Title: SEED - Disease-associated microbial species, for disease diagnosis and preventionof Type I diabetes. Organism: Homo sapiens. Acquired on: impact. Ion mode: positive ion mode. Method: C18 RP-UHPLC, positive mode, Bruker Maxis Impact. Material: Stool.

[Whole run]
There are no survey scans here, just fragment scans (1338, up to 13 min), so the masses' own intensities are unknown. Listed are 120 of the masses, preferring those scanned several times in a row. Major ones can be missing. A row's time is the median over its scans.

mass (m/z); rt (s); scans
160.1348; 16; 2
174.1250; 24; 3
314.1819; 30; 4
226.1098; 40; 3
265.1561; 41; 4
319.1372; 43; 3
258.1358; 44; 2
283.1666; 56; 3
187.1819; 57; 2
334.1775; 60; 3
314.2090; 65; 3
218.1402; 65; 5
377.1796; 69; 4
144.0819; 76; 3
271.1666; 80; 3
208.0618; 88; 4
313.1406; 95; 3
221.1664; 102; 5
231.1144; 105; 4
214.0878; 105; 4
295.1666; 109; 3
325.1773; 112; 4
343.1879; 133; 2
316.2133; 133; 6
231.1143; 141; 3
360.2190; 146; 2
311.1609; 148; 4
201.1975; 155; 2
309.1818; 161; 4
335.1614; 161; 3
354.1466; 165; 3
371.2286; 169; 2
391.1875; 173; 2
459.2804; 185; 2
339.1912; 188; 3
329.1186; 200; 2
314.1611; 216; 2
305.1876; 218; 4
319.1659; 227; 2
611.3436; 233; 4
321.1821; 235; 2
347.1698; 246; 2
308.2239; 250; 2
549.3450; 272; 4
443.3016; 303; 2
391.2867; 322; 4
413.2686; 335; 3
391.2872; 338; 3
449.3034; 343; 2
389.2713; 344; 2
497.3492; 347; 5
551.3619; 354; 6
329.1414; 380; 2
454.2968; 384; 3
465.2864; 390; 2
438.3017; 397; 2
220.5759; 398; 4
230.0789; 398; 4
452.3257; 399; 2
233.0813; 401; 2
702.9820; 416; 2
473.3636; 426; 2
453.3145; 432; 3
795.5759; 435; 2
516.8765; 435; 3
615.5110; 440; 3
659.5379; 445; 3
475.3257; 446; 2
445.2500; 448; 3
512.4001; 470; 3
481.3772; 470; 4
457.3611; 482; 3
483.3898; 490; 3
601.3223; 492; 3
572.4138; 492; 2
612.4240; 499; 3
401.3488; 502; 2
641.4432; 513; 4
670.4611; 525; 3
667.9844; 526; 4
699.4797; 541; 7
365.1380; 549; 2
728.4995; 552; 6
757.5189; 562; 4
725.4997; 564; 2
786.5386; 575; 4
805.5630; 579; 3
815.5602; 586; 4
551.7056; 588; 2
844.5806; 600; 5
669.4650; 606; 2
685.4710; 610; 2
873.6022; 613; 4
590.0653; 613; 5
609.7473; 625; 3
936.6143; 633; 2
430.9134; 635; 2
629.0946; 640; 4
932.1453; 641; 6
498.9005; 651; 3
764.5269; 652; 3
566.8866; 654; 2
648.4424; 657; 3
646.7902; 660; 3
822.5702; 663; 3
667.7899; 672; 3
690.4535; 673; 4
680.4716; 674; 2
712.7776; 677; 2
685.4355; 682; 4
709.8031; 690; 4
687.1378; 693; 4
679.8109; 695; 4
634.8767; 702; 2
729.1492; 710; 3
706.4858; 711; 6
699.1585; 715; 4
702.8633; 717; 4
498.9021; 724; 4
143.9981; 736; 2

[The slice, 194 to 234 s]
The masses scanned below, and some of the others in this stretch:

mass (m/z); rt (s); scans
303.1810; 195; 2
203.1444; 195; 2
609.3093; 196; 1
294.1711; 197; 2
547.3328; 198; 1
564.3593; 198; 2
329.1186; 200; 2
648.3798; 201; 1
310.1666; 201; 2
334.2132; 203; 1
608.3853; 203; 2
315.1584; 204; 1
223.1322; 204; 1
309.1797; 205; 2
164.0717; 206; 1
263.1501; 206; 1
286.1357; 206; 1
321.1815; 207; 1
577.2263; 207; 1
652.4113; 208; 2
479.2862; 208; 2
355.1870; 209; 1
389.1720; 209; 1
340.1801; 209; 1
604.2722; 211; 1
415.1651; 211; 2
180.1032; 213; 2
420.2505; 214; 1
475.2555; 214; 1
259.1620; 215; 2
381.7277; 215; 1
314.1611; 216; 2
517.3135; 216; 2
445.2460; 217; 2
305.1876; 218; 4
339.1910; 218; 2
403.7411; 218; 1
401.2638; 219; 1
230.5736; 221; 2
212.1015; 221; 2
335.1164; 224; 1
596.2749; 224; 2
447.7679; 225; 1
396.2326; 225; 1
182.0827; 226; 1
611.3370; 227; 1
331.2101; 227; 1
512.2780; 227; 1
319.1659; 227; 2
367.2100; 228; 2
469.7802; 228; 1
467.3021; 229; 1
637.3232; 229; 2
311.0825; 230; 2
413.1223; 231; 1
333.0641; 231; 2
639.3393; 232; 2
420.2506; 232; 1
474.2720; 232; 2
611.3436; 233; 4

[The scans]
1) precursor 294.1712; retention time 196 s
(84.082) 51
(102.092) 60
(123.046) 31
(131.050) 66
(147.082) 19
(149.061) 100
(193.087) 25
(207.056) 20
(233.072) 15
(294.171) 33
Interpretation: Ion formula C16H24NO4+; adduct and structure open.
Annotated peaks: 294.171: C16H24NO4+ precursor; 193.087: C11H13O3+; 149.061: C9H9O2+; 147.082: C10H11O+; 131.050: C9H7O+; 123.046: C7H7O2+; 102.092: C5H12NO+; 84.082: C5H10N+

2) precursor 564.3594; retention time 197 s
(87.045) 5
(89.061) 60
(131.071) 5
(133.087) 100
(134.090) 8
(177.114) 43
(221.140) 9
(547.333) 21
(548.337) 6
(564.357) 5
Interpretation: Neutral formula C24H50O13 ([M+NH4]+); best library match dodecaethylene glycol, SMILES OCCOCCOCCOCCOCCOCCOCCOCCOCCOCCOCCOCCO.
Annotated peaks: 564.357: C24H54NO13+ precursor; 547.333: C24H51O13+ (NH3 lost); 221.140: C10H21O5+ (piece *CCOCCOCCOCCOCCO); 177.114: C8H17O4+ (piece *CCOCCOCCOCCO); 133.087: C6H13O3+ (piece *CCOCCOCCO); 131.071: C6H11O3+; 89.061: C4H9O2+ (piece *CCOCCO); 87.045: C4H7O2+

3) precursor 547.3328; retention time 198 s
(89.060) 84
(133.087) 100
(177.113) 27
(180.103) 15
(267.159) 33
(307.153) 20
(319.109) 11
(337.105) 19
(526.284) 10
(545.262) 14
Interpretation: Elutes with scan 2, and the two masses fit one molecule, C24H50O13, as [M+NH4]+ there and [M+H]+ here. [M+H]+ of C24H50O13, probably dodecaethylene glycol, OCCOCCOCCOCCOCCOCCOCCOCCOCCOCCOCCOCCO.
Annotated peaks: 177.113: C8H17O4+ (piece *CCOCCOCCOCCO); 133.087: C6H13O3+ (piece *CCOCCOCCO); 89.060: C4H9O2+ (piece *CCOCCO)
Ranked candidates for C24H50O13 [M+H]+: 82% dodecaethylene glycol, OCCOCCOCCOCCOCCOCCOCCOCCOCCOCCOCCOCCO; 18% none of these

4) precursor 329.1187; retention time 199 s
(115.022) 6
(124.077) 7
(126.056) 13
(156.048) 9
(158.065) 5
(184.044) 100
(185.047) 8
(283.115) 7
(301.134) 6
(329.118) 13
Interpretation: Best ion formula, uncertain: C14H21N2O5S+.
Annotated peaks: 329.118: C14H21N2O5S+ precursor; 283.115: C13H19N2O3S+ (CH2O2 lost); 184.044: C8H10NO2S+; 158.065: C7H12NOS+; 156.048: C7H10NOS+; 126.056: C6H8NO2+; 124.077: C7H10NO+; 115.022: C5H7OS+

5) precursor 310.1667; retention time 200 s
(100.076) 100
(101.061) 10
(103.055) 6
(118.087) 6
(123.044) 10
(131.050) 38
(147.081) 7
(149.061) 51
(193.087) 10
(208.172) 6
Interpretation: Best ion formula, uncertain: C16H24NO5+.
Annotated peaks: 208.172: C13H22NO+; 193.087: C11H13O3+; 149.061: C9H9O2+; 147.081: C10H11O+; 131.050: C9H7O+; 123.044: C7H7O2+; 118.087: C5H12NO2+; 103.055: C8H7+; 101.061: C5H9O2+; 100.076: C5H10NO+

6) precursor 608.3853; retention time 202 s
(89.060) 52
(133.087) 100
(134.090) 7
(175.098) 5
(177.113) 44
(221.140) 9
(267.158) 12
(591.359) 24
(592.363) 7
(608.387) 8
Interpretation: Tentative: HO-PEG13-OH (C26H54O14, [M+NH4]+), OCCOCCOCCOCCOCCOCCOCCOCCOCCOCCOCCOCCOCCO, or a close isomer.
Annotated peaks: 608.387: C26H58NO14+ precursor; 221.140: C10H21O5+; 177.113: C8H17O4+; 133.087: C6H13O3+; 89.060: C4H9O2+

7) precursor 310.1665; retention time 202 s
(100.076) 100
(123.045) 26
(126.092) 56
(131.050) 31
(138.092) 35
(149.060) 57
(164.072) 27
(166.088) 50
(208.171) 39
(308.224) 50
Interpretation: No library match. Ranked ion formulas (unconfirmed): C16H24NO5+ 0.78. Assuming C16H24NO5+: assigned ions: 208.171 C13H22NO+, 166.088 C9H12NO2+, 164.072 C9H10NO2+, 149.060 C9H9O2+, 131.050 C9H7O+, 123.045 C7H7O2+.

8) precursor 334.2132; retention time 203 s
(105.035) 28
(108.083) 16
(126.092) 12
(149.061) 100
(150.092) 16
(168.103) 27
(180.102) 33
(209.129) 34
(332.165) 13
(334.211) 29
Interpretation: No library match. Formula: undetermined. Low-mass fragments fit 108.083 C7H10N+.

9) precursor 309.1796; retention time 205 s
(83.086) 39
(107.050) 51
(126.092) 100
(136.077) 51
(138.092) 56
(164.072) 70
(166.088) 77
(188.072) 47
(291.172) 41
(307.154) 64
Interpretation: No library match. Ranked ion formulas (unconfirmed): C11H25N4O6+ 0.08. Low-mass fragments fit 83.086 C6H11+.

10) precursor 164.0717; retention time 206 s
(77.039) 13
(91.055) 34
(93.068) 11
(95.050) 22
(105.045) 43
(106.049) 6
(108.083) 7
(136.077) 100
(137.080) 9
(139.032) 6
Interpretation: Ion formula C9H10NO2+; adduct and structure open. This ion alone may not settle the call.
Annotated peaks: 136.077: C8H10NO+ (CO lost); 95.050: C6H7O+ (C3H3NO lost); 91.055: C7H7+ (C2H3NO2 lost); 77.039: C6H5+ (C3H5NO2 lost)

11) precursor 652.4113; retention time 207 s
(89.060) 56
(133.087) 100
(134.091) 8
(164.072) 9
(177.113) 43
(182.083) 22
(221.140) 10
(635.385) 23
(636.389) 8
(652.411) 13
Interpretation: Ion formula C28H62NO15+; adduct and structure open.
Annotated peaks: 652.411: C28H62NO15+ precursor; 635.385: C28H59O15+ (NH3 lost); 221.140: C10H21O5+; 182.083: C9H12NO3+; 177.113: C8H17O4+; 164.072: C9H10NO2+; 133.087: C6H13O3+; 89.060: C4H9O2+

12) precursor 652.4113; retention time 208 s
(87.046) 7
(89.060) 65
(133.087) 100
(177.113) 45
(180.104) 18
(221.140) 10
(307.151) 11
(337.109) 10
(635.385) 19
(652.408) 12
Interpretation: [M+NH4]+ of C28H58O15, probably HO-PEG14-OH, OCCOCCOCCOCCOCCOCCOCCOCCOCCOCCOCCOCCOCCOCCO.
Annotated peaks: 307.151: C24H19+; 221.140: C10H21O5+ (piece *CCOCCOCCOCCOCCO); 180.104: C10H14NO2+; 177.113: C8H17O4+ (piece *CCOCCOCCOCCO); 133.087: C6H13O3+ (piece *CCOCCOCCO); 89.060: C4H9O2+ (piece *CCOCCO); 87.046: C4H7O2+
Ranked candidates for C28H58O15 [M+NH4]+: 82% HO-PEG14-OH, OCCOCCOCCOCCOCCOCCOCCOCCOCCOCCOCCOCCOCCOCCO; 18% none of these

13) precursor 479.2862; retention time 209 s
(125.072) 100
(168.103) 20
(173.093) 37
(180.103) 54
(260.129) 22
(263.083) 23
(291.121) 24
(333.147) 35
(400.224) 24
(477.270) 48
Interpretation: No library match. Formula: undetermined.

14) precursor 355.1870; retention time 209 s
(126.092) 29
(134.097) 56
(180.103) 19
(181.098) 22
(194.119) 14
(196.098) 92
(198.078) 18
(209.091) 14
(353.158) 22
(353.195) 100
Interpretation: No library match. Formula: undetermined. Low-mass fragments fit 134.097 C9H12N+.

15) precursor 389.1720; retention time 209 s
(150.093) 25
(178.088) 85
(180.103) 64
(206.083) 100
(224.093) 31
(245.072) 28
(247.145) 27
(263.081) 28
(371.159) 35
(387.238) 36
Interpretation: Best ion formula, uncertain: C20H25N2O6+.
Annotated peaks: 263.081: C13H13NO5+•; 247.145: C14H19N2O2+; 224.093: C11H14NO4+; 206.083: C11H12NO3+; 180.103: C10H14NO2+; 178.088: C10H12NO2+; 150.093: C9H12NO+

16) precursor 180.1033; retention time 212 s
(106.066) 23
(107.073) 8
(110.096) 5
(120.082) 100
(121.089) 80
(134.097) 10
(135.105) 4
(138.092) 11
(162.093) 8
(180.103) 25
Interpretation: Ion formula C10H14NO2+; adduct and structure open. Class: Pyridines and derivatives.
Annotated peaks: 180.103: C10H14NO2+ precursor; 162.093: C10H12NO+ (H2O lost); 138.092: C8H12NO+ (C2H2O lost); 134.097: C9H12N+ (CH2O2 lost); 121.089: C8H11N+•; 120.082: C8H10N+ (C2H4O2 lost); 110.096: C7H12N+ (C3H2O2 lost); 106.066: C7H8N+ (C3H6O2 lost)

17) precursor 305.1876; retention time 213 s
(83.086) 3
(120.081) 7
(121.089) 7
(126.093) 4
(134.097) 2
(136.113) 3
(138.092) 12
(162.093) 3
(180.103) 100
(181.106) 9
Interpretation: Ion formula C17H25N2O3+; adduct and structure open. This scan alone may not settle the call.
Annotated peaks: 180.103: C10H14NO2+; 138.092: C8H12NO+; 126.093: C7H12NO+; 120.081: C8H10N+

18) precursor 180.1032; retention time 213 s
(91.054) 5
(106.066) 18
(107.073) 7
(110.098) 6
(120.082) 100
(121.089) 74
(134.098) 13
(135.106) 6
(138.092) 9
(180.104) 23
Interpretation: Ion formula C10H14NO2+; adduct and structure open. Class: Pyridines and derivatives.
Annotated peaks: 180.104: C10H14NO2+ precursor; 138.092: C8H12NO+ (C2H2O lost); 134.098: C9H12N+ (CH2O2 lost); 121.089: C8H11N+•; 120.082: C8H10N+ (C2H4O2 lost); 110.098: C7H12N+ (C3H2O2 lost); 106.066: C7H8N+ (C3H6O2 lost)

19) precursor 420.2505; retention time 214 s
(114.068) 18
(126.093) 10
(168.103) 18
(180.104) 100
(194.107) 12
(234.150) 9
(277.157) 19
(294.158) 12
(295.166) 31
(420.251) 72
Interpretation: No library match. Formula: undetermined. Low-mass fragments fit 126.093 C7H12NO+.

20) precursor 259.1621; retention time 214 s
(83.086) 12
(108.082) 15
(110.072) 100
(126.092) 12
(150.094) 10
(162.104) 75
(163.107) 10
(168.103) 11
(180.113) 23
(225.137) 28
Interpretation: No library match. Formula: undetermined.

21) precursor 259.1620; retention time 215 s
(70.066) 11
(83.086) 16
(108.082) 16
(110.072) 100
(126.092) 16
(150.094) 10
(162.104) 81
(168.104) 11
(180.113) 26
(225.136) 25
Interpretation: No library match. Formula: undetermined. Low-mass fragments fit 108.082 C7H10N+, 70.066 C4H8N+.

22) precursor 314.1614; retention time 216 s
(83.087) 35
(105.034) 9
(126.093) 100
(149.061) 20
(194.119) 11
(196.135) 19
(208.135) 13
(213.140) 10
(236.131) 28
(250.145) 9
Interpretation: Best ion formula, uncertain: C15H24NO6+.
Annotated peaks: 250.145: C14H20NO3+ (CH2O2 + H2O lost); 236.131: C13H18NO3+ (C2H6O3 lost); 208.135: C12H18NO2+; 196.135: C11H18NO2+; 194.119: C11H16NO2+; 149.061: C9H9O2+; 126.093: C7H12NO+; 105.034: C7H5O+; 83.087: C6H11+

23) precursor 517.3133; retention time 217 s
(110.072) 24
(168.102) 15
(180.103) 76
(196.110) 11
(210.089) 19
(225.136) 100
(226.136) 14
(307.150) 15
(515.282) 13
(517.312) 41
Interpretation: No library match. Formula: undetermined.

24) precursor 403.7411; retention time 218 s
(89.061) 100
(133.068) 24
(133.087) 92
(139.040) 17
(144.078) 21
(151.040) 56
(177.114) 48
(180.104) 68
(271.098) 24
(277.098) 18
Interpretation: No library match. Formula: undetermined. Low-mass fragments fit 89.061 C4H9O2+.

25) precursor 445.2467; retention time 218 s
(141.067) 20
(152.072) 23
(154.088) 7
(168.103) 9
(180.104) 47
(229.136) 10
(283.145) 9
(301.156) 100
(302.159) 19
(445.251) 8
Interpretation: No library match. Ranked ion formulas (unconfirmed): C23H33N4O5+ 0.09.

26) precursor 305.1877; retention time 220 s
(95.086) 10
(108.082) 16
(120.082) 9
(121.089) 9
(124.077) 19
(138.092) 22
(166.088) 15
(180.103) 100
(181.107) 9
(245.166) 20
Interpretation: Ion formula C17H25N2O3+; adduct and structure open.
Annotated peaks: 245.166: C15H21N2O+ (C2H4O2 lost); 180.103: C10H14NO2+; 166.088: C9H12NO2+; 138.092: C8H12NO+; 124.077: C7H10NO+; 120.082: C8H10N+; 108.082: C7H10N+; 95.086: C7H11+

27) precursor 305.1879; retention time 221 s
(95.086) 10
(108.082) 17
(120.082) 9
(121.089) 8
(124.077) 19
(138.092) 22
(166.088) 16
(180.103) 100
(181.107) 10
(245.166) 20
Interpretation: Ion formula C17H25N2O3+; adduct and structure open.
Annotated peaks: 245.166: C15H21N2O+ (C2H4O2 lost); 180.103: C10H14NO2+; 166.088: C9H12NO2+; 138.092: C8H12NO+; 124.077: C7H10NO+; 120.082: C8H10N+; 108.082: C7H10N+; 95.086: C7H11+

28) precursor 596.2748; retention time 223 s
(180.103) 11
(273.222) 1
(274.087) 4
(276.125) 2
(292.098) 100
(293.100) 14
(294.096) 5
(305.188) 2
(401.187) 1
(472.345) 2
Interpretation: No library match. Ranked ion formulas (unconfirmed): C29H42NO12+ 0.30.

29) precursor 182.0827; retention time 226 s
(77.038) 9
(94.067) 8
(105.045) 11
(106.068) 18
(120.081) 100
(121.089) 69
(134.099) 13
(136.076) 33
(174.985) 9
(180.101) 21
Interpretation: C9H12NO3+; most likely C9H11NO3 as [M+H]+. No structure assigned. This scan alone may not settle the call.
Annotated peaks: 136.076: C8H10NO+ (CH2O2 lost); 121.089: C8H11N+•; 120.081: C8H10N+ (CH2O3 lost); 94.067: C6H8N+ (C3H4O3 lost); 77.038: C6H5+
Ranked candidates for C9H11NO3 [M+H]+: 19% Tyrosine, NC(Cc1ccc(O)cc1)C(=O)O; 3% 3-Hydroxyphenylalanine, NC(Cc1cccc(O)c1)C(=O)O; 78% none of these

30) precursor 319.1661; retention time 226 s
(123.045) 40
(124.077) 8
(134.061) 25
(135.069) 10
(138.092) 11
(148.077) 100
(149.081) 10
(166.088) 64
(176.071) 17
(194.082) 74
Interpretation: C17H23N2O4+; most likely C17H22N2O4 as [M+H]+. No structure assigned.
Annotated peaks: 194.082: C10H12NO3+; 176.071: C10H10NO2+; 166.088: C9H12NO2+; 148.077: C9H10NO+; 138.092: C8H12NO+; 134.061: C8H8NO+; 124.077: C7H10NO+; 123.045: C7H7O2+

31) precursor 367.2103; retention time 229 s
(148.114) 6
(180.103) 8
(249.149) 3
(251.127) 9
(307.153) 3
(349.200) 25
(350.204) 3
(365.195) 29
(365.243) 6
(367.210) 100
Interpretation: Best ion formula, uncertain: C18H32NaO6+. This scan alone may not settle the call.

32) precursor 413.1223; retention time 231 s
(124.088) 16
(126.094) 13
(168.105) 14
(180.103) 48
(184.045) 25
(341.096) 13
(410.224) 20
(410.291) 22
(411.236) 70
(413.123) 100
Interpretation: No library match. Formula: undetermined.

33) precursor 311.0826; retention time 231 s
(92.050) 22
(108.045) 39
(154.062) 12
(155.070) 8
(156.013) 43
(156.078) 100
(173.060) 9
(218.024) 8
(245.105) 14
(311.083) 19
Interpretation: [M+H]+ of C12H14N4O4S, probably Sulfadimethoxine, COc1cc(NS(=O)(=O)c2ccc(N)cc2)nc(OC)n1.
Annotated peaks: 311.083: C12H15N4O4S+ precursor; 245.105: C12H13N4O2+ (H2O2S lost); 218.024: C6H8N3O4S+ (piece *S(=O)(=O)Nc1cc(OC)nc(OC)n1); 156.078: C6H10N3O2+ (piece *Nc1cc(OC)nc(OC)n1); 156.013: C6H6NO2S+ (piece *S(=O)(=O)c1ccc(N)cc1); 154.062: C6H8N3O2+ (piece *Nc1cc(OC)nc(OC)n1); 108.045: C6H6NO+; 92.050: C6H6N+ (piece *c1ccc(N)cc1)
Ranked candidates for C12H14N4O4S [M+H]+: 79% Sulfadimethoxine, COc1cc(NS(=O)(=O)c2ccc(N)cc2)nc(OC)n1; 9% sulphamoprine, COc1cc(OC)nc(NS(=O)(=O)c2ccc(N)cc2)n1; 5% Sulfadoxine, COc1ncnc(NS(=O)(=O)c2ccc(N)cc2)c1OC; 7% none of these

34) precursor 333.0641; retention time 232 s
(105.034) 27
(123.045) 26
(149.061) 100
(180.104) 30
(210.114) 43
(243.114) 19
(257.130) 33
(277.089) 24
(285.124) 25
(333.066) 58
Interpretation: Elutes with scan 33, and the two masses fit one molecule, C12H14N4O4S, as [M+H]+ there and [M+Na]+ here. Likely Sulfadimethoxine, COc1cc(NS(=O)(=O)c2ccc(N)cc2)nc(OC)n1 or a close isomer (C12H14N4O4S, [M+Na]+). This scan alone may not settle the call.
Annotated peaks: 333.066: C12H14N4NaO4S+ precursor; 210.114: C9H14N4O2+•; 180.104: C10H14NO2+; 149.061: C9H9O2+; 123.045: C7H7O2+; 105.034: C7H5O+
Ranked candidates for C12H14N4O4S [M+Na]+: 23% Sulfadimethoxine, COc1cc(NS(=O)(=O)c2ccc(N)cc2)nc(OC)n1; 77% none of these

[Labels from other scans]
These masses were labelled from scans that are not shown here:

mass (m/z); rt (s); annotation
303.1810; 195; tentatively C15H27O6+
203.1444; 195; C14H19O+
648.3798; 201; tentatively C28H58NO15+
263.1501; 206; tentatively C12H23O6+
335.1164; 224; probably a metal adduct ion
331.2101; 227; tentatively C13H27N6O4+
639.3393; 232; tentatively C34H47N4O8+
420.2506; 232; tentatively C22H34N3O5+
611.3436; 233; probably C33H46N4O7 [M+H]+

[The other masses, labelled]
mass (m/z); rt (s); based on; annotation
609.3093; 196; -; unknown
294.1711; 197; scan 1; C16H24NO4+
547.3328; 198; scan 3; likely dodecaethylene glycol, C24H50O13 [M+H]+, usually a lab contaminant
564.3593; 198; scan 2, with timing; probably [M+NH4]+ of the molecule that gives 547.3328 (likely dodecaethylene glycol), usually a lab contaminant
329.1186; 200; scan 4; tentatively C14H21N2O5S+
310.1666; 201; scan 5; tentatively C16H24NO5+
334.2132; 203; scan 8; unknown
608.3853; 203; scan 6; tentatively HO-PEG13-OH or an isomer, C26H54O14 [M+NH4]+, usually a lab contaminant
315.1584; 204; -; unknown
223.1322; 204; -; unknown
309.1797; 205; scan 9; unknown
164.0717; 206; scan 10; probably C9H10NO2+
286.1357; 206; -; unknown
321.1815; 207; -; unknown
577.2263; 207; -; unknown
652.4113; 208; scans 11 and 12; likely HO-PEG14-OH, C28H58O15 [M+NH4]+, usually a lab contaminant
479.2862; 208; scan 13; unknown
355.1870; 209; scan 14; unknown
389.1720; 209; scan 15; tentatively C20H25N2O6+
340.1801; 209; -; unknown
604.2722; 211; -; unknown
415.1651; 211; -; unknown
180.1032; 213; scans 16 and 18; C10H14NO2+
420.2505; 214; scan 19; unknown
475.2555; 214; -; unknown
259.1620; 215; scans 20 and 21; unknown
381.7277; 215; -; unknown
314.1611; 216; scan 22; tentatively C15H24NO6+
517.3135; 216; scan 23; unknown
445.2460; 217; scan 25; unknown
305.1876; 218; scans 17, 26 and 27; probably C17H25N2O3+
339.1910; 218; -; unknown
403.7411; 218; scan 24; unknown
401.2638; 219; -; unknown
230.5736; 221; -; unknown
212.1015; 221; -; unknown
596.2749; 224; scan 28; unknown
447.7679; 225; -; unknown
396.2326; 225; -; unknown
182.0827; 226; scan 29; probably C9H11NO3 [M+H]+
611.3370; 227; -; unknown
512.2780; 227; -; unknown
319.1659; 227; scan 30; probably C17H22N2O4 [M+H]+
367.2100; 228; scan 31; tentatively C18H32NaO6+
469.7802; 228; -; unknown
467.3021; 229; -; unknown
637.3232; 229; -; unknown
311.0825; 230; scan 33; likely Sulfadimethoxine, C12H14N4O4S [M+H]+, often an added standard
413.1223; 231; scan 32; unknown
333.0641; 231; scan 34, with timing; probably [M+Na]+ of the molecule that gives 311.0825 (likely Sulfadimethoxine), often an added standard
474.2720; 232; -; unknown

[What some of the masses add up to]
- At 198 s, 2 masses probably come from one molecule, likely dodecaethylene glycol (C24H50O13), usually a lab contaminant: 547.3328 [M+H]+ and 564.3593 [M+NH4]+.
- At 230 s, 2 masses probably come from one molecule, likely Sulfadimethoxine (C12H14N4O4S), often an added standard: 311.0825 [M+H]+ and 333.0641 [M+Na]+.